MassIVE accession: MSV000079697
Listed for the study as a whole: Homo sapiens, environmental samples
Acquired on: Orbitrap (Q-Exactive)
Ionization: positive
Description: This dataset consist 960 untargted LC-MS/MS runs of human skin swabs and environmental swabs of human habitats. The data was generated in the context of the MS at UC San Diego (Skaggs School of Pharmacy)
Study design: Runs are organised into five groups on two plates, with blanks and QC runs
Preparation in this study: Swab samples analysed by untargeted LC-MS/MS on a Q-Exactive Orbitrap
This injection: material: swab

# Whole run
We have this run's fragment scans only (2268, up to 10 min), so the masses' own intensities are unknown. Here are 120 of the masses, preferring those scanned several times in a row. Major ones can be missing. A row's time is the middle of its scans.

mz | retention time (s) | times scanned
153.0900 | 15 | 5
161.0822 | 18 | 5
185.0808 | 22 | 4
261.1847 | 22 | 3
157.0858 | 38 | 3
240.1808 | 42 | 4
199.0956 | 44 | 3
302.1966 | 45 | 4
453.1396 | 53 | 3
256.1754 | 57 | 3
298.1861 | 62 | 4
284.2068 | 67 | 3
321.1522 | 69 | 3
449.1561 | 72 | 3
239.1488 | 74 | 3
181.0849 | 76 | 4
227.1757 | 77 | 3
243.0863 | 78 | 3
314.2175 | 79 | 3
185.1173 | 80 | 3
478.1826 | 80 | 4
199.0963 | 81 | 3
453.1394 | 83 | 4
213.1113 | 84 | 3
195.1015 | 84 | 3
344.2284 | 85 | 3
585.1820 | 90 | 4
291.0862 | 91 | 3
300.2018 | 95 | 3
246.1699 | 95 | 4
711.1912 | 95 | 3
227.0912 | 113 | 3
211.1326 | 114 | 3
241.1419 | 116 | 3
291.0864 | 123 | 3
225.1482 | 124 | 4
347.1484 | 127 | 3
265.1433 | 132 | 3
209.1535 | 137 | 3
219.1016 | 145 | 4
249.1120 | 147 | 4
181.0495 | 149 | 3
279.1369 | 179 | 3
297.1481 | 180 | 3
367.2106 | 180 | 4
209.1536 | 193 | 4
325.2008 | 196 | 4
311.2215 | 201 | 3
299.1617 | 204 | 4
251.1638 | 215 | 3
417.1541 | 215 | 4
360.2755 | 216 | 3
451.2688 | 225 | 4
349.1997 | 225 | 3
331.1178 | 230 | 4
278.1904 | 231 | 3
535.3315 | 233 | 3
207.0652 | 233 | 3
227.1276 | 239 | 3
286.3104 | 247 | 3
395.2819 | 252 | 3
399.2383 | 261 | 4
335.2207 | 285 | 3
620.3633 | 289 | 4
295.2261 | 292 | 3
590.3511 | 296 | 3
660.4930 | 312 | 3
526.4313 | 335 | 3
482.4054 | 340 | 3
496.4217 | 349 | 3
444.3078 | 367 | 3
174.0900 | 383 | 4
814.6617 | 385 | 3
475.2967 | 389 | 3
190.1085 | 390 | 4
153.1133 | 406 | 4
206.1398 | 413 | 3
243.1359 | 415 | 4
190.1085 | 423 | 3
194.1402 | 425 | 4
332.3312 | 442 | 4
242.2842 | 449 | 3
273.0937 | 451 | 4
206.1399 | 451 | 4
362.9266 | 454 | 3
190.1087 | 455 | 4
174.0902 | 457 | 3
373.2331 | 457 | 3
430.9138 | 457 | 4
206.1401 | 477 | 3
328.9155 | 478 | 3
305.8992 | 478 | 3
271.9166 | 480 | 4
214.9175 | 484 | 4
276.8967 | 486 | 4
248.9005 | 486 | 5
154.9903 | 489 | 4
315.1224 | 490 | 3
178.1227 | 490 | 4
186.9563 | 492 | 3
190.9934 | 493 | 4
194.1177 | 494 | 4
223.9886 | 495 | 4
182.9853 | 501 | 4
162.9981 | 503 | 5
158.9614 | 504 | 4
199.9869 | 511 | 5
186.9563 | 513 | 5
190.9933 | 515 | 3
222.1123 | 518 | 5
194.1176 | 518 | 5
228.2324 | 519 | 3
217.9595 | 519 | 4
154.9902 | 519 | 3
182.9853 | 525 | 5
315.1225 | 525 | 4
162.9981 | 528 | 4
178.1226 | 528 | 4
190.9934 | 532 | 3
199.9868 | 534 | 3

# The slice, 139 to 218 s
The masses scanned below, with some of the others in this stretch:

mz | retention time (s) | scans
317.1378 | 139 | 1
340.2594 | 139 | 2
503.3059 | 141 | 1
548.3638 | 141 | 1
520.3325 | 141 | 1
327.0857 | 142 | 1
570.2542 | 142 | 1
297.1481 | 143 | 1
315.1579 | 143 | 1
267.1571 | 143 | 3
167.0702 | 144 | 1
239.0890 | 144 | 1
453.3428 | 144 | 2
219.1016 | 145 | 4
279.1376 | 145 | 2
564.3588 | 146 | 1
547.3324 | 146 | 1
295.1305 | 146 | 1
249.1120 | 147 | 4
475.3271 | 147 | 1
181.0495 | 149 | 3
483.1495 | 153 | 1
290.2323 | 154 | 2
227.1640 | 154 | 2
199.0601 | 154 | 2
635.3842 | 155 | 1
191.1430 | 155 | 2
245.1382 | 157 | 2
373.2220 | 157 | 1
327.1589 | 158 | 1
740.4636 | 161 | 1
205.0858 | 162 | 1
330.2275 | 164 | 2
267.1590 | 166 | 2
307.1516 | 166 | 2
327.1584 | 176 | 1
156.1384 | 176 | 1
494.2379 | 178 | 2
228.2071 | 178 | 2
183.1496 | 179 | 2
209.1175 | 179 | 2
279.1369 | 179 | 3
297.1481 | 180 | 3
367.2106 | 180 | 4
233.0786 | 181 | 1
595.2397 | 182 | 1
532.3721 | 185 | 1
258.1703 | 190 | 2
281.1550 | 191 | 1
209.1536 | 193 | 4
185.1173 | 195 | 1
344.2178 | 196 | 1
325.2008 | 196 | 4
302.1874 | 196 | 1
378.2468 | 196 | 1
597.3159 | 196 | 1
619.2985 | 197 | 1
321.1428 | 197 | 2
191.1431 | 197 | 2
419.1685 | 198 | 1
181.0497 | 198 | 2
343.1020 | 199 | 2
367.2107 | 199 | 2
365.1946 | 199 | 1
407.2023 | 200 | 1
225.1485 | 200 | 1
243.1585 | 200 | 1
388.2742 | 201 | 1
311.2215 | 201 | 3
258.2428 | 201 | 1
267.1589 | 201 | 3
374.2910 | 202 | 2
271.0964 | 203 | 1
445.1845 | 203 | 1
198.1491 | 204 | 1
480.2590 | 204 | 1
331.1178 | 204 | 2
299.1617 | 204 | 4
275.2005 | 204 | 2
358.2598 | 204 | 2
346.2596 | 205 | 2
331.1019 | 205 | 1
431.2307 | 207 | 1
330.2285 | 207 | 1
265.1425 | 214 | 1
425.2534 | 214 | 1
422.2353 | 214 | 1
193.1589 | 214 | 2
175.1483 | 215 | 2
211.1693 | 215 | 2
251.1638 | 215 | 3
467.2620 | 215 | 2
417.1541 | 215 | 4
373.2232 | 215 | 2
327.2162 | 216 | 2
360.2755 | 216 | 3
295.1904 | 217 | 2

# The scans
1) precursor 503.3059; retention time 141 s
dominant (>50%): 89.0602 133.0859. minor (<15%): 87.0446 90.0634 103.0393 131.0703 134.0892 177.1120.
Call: Neutral formula C22H46O12 ([M+H]+); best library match undecaethylene glycol, SMILES OCCOCCOCCOCCOCCOCCOCCOCCOCCOCCOCCO.

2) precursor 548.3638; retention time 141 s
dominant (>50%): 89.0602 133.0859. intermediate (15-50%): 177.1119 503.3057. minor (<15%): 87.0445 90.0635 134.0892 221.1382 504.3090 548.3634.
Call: Likely formula C24H50O12 ([M+NH4]+, ion C24H54NO12+). Estimated probability 0.94. Class: Organooxygen compounds.
Structure candidates for C24H50O12 [M+NH4]+, most likely first:
  CCOCCOCCOCCOCCOCCOCCOCCOCCOCCOCCOCCO (in silico) (0.13)
  not listed (0.87)

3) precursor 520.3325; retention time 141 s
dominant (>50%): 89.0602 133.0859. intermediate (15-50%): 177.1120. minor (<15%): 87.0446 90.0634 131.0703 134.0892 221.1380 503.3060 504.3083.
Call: Elutes with scan 1, and the two masses fit one molecule, C22H46O12, as [M+H]+ there and [M+NH4]+ here. Neutral formula C22H46O12 ([M+NH4]+); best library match undecaethylene glycol, SMILES C(COCCOCCOCCOCCO)OCCOCCOCCOCCOCCOCCO. Compound class: Organooxygen compounds.

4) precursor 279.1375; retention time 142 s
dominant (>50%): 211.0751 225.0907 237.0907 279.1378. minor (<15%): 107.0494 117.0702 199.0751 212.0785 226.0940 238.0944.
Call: Composition C19H19O2+; not identified further. Estimated probability 0.99.

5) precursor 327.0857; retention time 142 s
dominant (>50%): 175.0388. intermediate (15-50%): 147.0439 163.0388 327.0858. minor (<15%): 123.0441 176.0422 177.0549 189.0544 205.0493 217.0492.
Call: Composition C18H15O6+; not identified further. Estimated probability 1.00. Class: Flavonoids.

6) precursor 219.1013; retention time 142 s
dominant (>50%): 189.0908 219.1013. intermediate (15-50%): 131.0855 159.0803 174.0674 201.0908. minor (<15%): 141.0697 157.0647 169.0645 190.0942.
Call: Composition C13H15O3+; not identified further. May be an in-source fragment. Estimated probability 1.00.

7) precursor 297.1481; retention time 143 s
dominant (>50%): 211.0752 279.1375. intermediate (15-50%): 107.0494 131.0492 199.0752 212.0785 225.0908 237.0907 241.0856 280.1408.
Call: Composition C19H21O3+; not identified further. Estimated probability 1.00.

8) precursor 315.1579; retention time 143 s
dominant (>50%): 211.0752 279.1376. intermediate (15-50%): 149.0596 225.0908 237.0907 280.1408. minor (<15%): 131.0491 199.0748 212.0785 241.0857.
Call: [M+H]+ of C19H22O4; a weak lead is Oc1ccc2cc1Oc1ccc(cc1)CCC(O)CC(O)CC2 or something close to it. Estimated probability 0.51.
Structure candidates for C19H22O4 [M+H]+, most likely first:
  Oc1ccc2cc1Oc1ccc(cc1)CCC(O)CC(O)CC2 (0.28)
  Oc1ccc2cc1Oc1ccc(cc1)CCCCC(O)C(O)C2 (in silico) (0.04)
  Oc1ccc2cc1Oc1ccc(cc1)C(O)CCCC(O)CC2 (0.04)
  Oc1ccc2cc1Oc1ccc(cc1)C(O)CC(O)CCCC2 (0.03)
  not listed (0.61)

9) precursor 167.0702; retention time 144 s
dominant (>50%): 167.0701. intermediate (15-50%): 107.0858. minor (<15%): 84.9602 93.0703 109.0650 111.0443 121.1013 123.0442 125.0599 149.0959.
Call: Composition C9H11O3+; not identified further. Estimated probability 1.00.

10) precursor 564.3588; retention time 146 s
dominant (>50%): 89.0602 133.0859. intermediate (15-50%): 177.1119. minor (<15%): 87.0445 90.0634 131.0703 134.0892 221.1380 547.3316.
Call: C24H50O13, seen as [M+NH4]+. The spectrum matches dodecaethylene glycol, C(COCCOCCOCCOCCOCCOCCOCCOCCO)OCCOCCOCCO (MSI level 2). Compound class: Organic oxygen compounds / Organooxygen compounds.

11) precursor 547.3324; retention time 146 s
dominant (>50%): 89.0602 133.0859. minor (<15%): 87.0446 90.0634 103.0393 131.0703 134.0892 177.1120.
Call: Appears at about the same time as scan 10, and together they fit one molecule, C24H50O13, as [M+NH4]+ there and [M+H]+ here. [M+H]+ of C24H50O13, probably dodecaethylene glycol, OCCOCCOCCOCCOCCOCCOCCOCCOCCOCCOCCOCCO. Estimated probability 0.84.
Structure candidates for C24H50O13 [M+H]+, most likely first:
  dodecaethylene glycol, OCCOCCOCCOCCOCCOCCOCCOCCOCCOCCOCCOCCO (0.84)
  not listed (0.16)

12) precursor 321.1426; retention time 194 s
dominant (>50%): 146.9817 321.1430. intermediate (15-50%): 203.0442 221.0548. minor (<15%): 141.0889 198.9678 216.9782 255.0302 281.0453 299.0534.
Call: [M+Na]+ of C12H27O6P, probably Bis(2-butoxyethyl) hydrogen phosphate, CCCCOCCOP(=O)(O)OCCOCCCC. Estimated probability 0.78. Class: Organic phosphoric acids and derivatives.
Structure candidates for C12H27O6P [M+Na]+, most likely first:
  Bis(2-butoxyethyl) hydrogen phosphate, CCCCOCCOP(=O)(O)OCCOCCCC (0.78)
  not listed (0.22)

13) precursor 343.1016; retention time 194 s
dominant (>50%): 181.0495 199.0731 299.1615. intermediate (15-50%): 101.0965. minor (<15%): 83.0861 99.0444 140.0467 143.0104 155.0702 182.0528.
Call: Composition C15H19O9+; not identified further. This scan alone may not settle the call. Much of the strong signal is not assigned to this ion.

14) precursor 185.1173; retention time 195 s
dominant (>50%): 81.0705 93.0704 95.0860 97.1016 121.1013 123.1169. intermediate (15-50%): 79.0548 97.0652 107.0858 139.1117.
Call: Likely formula C10H16O3 ([M+H]+, ion C10H17O3+). Estimated probability 0.86.

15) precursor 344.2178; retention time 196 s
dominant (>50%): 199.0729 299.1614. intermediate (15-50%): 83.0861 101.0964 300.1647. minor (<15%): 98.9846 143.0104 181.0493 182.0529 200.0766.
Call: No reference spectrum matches. No confident formula. Losses from the precursor: C2H7N to 299.1614. By mass alone: 101.0964 C6H13O+, 83.0861 C6H11+.

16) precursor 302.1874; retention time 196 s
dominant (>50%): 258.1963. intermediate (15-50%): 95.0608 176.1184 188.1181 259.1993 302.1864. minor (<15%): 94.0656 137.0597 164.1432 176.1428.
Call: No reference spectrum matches. Tentative formulas, best first: C17H24N3O2+ 0.43. By mass alone: 164.1432 C11H18N+, 95.0608 C5H7N2+, 94.0656 C6H8N+.

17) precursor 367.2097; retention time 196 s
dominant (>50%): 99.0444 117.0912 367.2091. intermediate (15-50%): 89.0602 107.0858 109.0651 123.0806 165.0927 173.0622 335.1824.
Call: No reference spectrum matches. No confident formula. By mass alone: 123.0806 C8H11O+, 117.0912 C6H13O2+, 109.0651 C7H9O+, 99.0444 C5H7O2+, 89.0602 C4H9O2+.

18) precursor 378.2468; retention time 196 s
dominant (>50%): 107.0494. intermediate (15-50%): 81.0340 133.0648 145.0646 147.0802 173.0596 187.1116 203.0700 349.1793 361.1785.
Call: Best ion formula, uncertain: C18H36NO7+. This scan alone may not settle the call. Estimated probability 0.63.

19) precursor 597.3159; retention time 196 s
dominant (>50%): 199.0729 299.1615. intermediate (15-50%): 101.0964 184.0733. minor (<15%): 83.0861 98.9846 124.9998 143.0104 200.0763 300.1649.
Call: Comes out with scan 12, and together they fit one molecule, C12H27O6P, as [M+Na]+ there and [2M+H]+ here. The ion is then C24H55O12P2+.

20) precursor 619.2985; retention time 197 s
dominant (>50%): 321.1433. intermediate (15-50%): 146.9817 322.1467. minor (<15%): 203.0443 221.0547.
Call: Comes out with scan 12, and together they fit one molecule, C12H27O6P, as [M+Na]+ there and [2M+Na]+ here. The ion is then C24H54NaO12P2+.

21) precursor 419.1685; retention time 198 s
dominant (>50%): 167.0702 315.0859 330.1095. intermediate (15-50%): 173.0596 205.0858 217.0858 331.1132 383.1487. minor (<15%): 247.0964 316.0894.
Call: [M+H]+ of C22H26O8; probably syringaresinol, COc1cc(C2OCC3C(c4cc(OC)c(O)c(OC)c4)OCC23)cc(OC)c1O or a near isomer. Estimated probability 0.80.
Structure candidates for C22H26O8 [M+H]+, most likely first:
  syringaresinol, COc1cc(C2OCC3C(c4cc(OC)c(O)c(OC)c4)OCC23)cc(OC)c1O (0.33)
  not listed (0.67)

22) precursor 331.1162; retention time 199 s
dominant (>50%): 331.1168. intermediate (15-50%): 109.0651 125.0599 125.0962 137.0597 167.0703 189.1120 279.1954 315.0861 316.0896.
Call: Best ion formula, uncertain: C18H19O6+. This scan alone may not settle the call. Estimated probability 0.69.

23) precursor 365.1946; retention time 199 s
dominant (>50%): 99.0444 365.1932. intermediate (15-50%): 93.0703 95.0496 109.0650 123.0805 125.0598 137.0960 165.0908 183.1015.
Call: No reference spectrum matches. Tentative formulas, best first: C20H29O6+ 0.86. If right, neutral C20H28O6, [M+H]+. By mass alone: 137.0960 C9H13O+, 123.0805 C8H11O+, 109.0650 C7H9O+, 99.0444 C5H7O2+, 93.0703 C7H9+.

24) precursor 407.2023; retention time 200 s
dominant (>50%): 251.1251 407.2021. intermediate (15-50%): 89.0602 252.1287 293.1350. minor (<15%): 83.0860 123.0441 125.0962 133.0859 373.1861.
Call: Likely formula C20H32O7 ([M+Na]+, ion C20H32NaO7+). This scan alone may not settle the call. Estimated probability 0.76.

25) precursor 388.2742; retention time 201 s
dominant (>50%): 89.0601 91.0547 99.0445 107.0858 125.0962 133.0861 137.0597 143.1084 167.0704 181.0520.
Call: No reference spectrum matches. No confident formula. By mass alone: 133.0861 C6H13O3+, 125.0962 C8H13O+, 99.0445 C5H7O2+, 91.0547 C7H7+, 89.0601 C4H9O2+.

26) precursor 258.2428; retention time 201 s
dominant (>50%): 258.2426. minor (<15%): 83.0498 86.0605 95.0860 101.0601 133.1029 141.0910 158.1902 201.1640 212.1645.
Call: Likely formula C15H31NO2 ([M+H]+, ion C15H32NO2+). Estimated probability 0.80.

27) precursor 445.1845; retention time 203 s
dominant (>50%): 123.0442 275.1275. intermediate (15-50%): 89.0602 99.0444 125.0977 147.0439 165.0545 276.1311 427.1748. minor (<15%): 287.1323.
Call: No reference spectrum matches. No confident formula. Losses from the precursor: H2O to 427.1748. By mass alone: 123.0442 C7H7O2+, 99.0444 C5H7O2+, 89.0602 C4H9O2+.

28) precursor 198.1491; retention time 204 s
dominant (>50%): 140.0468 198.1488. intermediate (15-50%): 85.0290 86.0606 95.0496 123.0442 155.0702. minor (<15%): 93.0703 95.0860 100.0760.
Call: Composition C11H20NO2+; not identified further. Estimated probability 0.99.

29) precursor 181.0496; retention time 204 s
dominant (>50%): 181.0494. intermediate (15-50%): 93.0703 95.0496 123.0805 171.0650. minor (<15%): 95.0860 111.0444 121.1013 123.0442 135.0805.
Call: Composition C9H9O4+; not identified further.

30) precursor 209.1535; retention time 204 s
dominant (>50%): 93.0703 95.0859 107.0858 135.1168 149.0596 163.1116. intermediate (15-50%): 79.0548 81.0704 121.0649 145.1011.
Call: Composition C13H21O2+; not identified further. Estimated probability 1.00.

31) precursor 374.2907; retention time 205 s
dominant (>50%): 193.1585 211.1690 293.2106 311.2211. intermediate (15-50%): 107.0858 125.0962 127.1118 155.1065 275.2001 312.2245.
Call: Best ion formula, uncertain: C20H40NO5+. This scan alone may not settle the call. Estimated probability 0.86.

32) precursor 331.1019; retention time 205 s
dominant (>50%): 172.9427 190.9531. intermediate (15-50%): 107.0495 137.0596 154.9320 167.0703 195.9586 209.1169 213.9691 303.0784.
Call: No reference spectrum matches. No confident formula. By mass alone: 107.0495 C7H7O+.

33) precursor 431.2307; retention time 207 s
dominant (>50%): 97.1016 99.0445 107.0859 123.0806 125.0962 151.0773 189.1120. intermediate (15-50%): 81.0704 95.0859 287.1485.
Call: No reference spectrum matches. No confident formula. By mass alone: 125.0962 C8H13O+, 123.0806 C8H11O+, 107.0859 C8H11+, 99.0445 C5H7O2+, 97.1016 C7H13+.

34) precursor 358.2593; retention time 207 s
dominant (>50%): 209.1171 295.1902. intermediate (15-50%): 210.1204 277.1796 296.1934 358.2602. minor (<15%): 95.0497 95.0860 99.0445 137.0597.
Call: Likely formula C19H32O5 ([M+NH4]+, ion C19H36NO5+). This scan alone may not settle the call. Estimated probability 0.71.

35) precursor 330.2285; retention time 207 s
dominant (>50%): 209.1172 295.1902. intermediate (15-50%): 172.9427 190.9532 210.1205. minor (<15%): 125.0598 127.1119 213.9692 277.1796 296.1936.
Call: Likely formula C17H28O5 ([M+NH4]+, ion C17H32NO5+). Much of the strong signal is not assigned to this ion.

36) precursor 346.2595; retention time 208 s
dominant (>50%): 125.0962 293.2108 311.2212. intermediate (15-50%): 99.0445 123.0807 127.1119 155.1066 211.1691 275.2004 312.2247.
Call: Likely formula C18H32O5 ([M+NH4]+, ion C18H36NO5+). Estimated probability 0.89.

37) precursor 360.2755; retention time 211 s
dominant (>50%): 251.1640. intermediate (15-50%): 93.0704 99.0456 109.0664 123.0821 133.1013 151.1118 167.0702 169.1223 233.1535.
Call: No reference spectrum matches. Tentative formulas, best first: C19H38NO5+ 0.09. By mass alone: 169.1223 C10H17O2+, 151.1118 C10H15O+, 133.1013 C10H13+, 93.0704 C7H9+.

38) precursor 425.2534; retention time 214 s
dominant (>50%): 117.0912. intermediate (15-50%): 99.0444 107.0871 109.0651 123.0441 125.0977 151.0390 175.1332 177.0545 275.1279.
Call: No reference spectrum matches. No confident formula. By mass alone: 123.0441 C7H7O2+, 117.0912 C6H13O2+, 109.0651 C7H9O+, 99.0444 C5H7O2+.

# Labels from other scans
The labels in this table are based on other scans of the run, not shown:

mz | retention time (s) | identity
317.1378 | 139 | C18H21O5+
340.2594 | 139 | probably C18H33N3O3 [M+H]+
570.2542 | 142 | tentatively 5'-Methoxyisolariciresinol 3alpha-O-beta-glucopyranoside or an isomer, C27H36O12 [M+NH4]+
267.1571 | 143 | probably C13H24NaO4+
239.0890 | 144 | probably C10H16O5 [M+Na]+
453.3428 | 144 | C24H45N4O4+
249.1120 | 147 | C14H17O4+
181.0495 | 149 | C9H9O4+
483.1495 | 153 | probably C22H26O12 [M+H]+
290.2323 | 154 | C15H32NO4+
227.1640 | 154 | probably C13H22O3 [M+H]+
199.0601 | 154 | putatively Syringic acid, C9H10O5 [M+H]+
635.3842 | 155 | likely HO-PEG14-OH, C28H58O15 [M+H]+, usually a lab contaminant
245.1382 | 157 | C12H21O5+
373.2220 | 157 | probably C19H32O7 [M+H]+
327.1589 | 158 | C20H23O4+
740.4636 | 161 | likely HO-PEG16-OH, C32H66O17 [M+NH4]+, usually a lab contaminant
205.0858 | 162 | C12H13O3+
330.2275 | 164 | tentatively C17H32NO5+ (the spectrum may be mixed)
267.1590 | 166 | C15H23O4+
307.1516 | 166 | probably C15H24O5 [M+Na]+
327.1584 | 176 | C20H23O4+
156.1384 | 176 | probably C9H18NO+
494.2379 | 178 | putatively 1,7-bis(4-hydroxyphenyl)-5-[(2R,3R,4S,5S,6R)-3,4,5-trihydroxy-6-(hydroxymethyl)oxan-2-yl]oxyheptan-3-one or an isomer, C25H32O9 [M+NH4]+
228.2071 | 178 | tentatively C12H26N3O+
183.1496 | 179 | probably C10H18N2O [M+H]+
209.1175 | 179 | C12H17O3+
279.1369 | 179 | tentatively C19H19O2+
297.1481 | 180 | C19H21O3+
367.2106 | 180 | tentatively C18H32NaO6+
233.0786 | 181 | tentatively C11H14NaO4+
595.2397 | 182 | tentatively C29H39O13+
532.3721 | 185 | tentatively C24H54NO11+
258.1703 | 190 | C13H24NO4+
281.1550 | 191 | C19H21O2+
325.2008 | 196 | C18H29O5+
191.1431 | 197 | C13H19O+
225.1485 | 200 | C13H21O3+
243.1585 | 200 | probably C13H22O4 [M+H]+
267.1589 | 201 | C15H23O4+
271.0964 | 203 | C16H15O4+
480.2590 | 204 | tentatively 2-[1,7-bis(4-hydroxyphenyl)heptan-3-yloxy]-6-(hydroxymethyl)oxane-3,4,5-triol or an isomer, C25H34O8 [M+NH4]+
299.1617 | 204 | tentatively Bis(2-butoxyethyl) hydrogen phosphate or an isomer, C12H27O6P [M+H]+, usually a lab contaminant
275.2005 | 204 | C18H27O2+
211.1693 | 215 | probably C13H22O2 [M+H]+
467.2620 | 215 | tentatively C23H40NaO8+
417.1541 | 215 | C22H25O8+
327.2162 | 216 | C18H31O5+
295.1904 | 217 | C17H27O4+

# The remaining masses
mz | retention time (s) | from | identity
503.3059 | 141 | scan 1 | putatively undecaethylene glycol, C22H46O12 [M+H]+, usually a lab contaminant
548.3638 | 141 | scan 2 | probably C24H50O12 [M+NH4]+, in a PEG-type series, so probably a contaminant
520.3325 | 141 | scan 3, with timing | probably [M+NH4]+ of the molecule that gives 503.3059 (putatively undecaethylene glycol), usually a lab contaminant
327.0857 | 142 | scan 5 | C18H15O6+
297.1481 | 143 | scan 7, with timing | probably [M+H-H2O]+ of the molecule that gives 315.1579 (tentatively Oc1ccc2cc1Oc1ccc(cc1)CCC(O)CC(O)CC2 or an isomer)
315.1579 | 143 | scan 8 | tentatively Oc1ccc2cc1Oc1ccc(cc1)CCC(O)CC(O)CC2 or an isomer, C19H22O4 [M+H]+
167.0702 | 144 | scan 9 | C9H11O3+
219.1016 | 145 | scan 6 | C13H15O3+
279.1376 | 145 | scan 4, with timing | probably [M+H-2H2O]+ of the molecule that gives 315.1579 (tentatively Oc1ccc2cc1Oc1ccc(cc1)CCC(O)CC(O)CC2 or an isomer)
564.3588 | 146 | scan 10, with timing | probably [M+NH4]+ of the molecule that gives 547.3324 (likely dodecaethylene glycol), usually a lab contaminant
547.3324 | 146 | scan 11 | likely dodecaethylene glycol, C24H50O13 [M+H]+, usually a lab contaminant
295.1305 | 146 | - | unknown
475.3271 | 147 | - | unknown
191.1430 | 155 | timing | probably [M+H-2H2O]+ of the molecule that gives 227.1640 (C13H22O3)
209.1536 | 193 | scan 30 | C13H21O2+
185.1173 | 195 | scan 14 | probably C10H16O3 [M+H]+
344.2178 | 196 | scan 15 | unknown
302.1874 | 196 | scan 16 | unknown
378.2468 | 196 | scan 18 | tentatively C18H36NO7+
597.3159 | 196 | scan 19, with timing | probably [2M+H]+ of the molecule that gives 321.1428 (likely Bis(2-butoxyethyl) hydrogen phosphate), usually a lab contaminant
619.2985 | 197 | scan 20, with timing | probably [2M+Na]+ of the molecule that gives 321.1428 (likely Bis(2-butoxyethyl) hydrogen phosphate), usually a lab contaminant
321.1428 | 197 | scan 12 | likely Bis(2-butoxyethyl) hydrogen phosphate, C12H27O6P [M+Na]+, usually a lab contaminant
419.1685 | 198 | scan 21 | likely syringaresinol or an isomer, C22H26O8 [M+H]+
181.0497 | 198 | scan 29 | probably C9H9O4+
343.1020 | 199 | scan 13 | probably C15H19O9+ (the spectrum may be mixed)
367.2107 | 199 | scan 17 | unknown
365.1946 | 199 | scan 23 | unknown
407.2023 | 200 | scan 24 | probably C20H32O7 [M+Na]+
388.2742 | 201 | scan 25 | unknown
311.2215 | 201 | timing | probably [M+H-H2O]+ of the molecule that gives 346.2596 (C18H32O5)
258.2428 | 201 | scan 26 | probably C15H31NO2 [M+H]+
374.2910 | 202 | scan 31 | tentatively C20H40NO5+
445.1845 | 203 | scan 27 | unknown
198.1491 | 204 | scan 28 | C11H20NO2+
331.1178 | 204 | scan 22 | tentatively C18H19O6+
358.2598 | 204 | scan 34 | probably C19H32O5 [M+NH4]+
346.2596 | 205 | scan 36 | probably C18H32O5 [M+NH4]+
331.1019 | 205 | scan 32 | unknown
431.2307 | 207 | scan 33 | unknown
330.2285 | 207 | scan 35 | probably C17H28O5 [M+NH4]+ (the spectrum may be mixed)
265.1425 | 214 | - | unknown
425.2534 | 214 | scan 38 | unknown
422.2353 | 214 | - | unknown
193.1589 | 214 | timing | probably [M+H-H2O]+ of the molecule that gives 211.1693 (C13H22O2)
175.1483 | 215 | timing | probably [M+H-2H2O]+ of the molecule that gives 211.1693 (C13H22O2)
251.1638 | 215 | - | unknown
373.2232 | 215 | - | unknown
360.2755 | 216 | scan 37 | unknown

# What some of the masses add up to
- At 141 s, 2 masses probably come from one molecule, putatively undecaethylene glycol (C22H46O12), usually a lab contaminant: 503.3059 [M+H]+ and 520.3325 [M+NH4]+.
- At 143 s, 3 masses probably come from one molecule, tentatively Oc1ccc2cc1Oc1ccc(cc1)CCC(O)CC(O)CC2 or an isomer (C19H22O4): 315.1579 [M+H]+, 297.1481 [M+H-H2O]+ and 279.1376 [M+H-2H2O]+.
- At 146 s, 2 masses probably come from one molecule, likely dodecaethylene glycol (C24H50O13), usually a lab contaminant: 547.3324 [M+H]+ and 564.3588 [M+NH4]+.
- At 154 s, 2 masses probably come from one molecule, C13H22O3: 227.1640 [M+H]+ and 191.1430 [M+H-2H2O]+.
- At 197 s, 3 masses probably come from one molecule, likely Bis(2-butoxyethyl) hydrogen phosphate (C12H27O6P), usually a lab contaminant: 321.1428 [M+Na]+, 597.3159 [2M+H]+ and 619.2985 [2M+Na]+.
- At 205 s, 2 masses probably come from one molecule, C18H32O5: 346.2596 [M+NH4]+ and 311.2215 [M+H-H2O]+.
- At 215 s, 3 masses probably come from one molecule, C13H22O2: 211.1693 [M+H]+, 193.1589 [M+H-H2O]+ and 175.1483 [M+H-2H2O]+.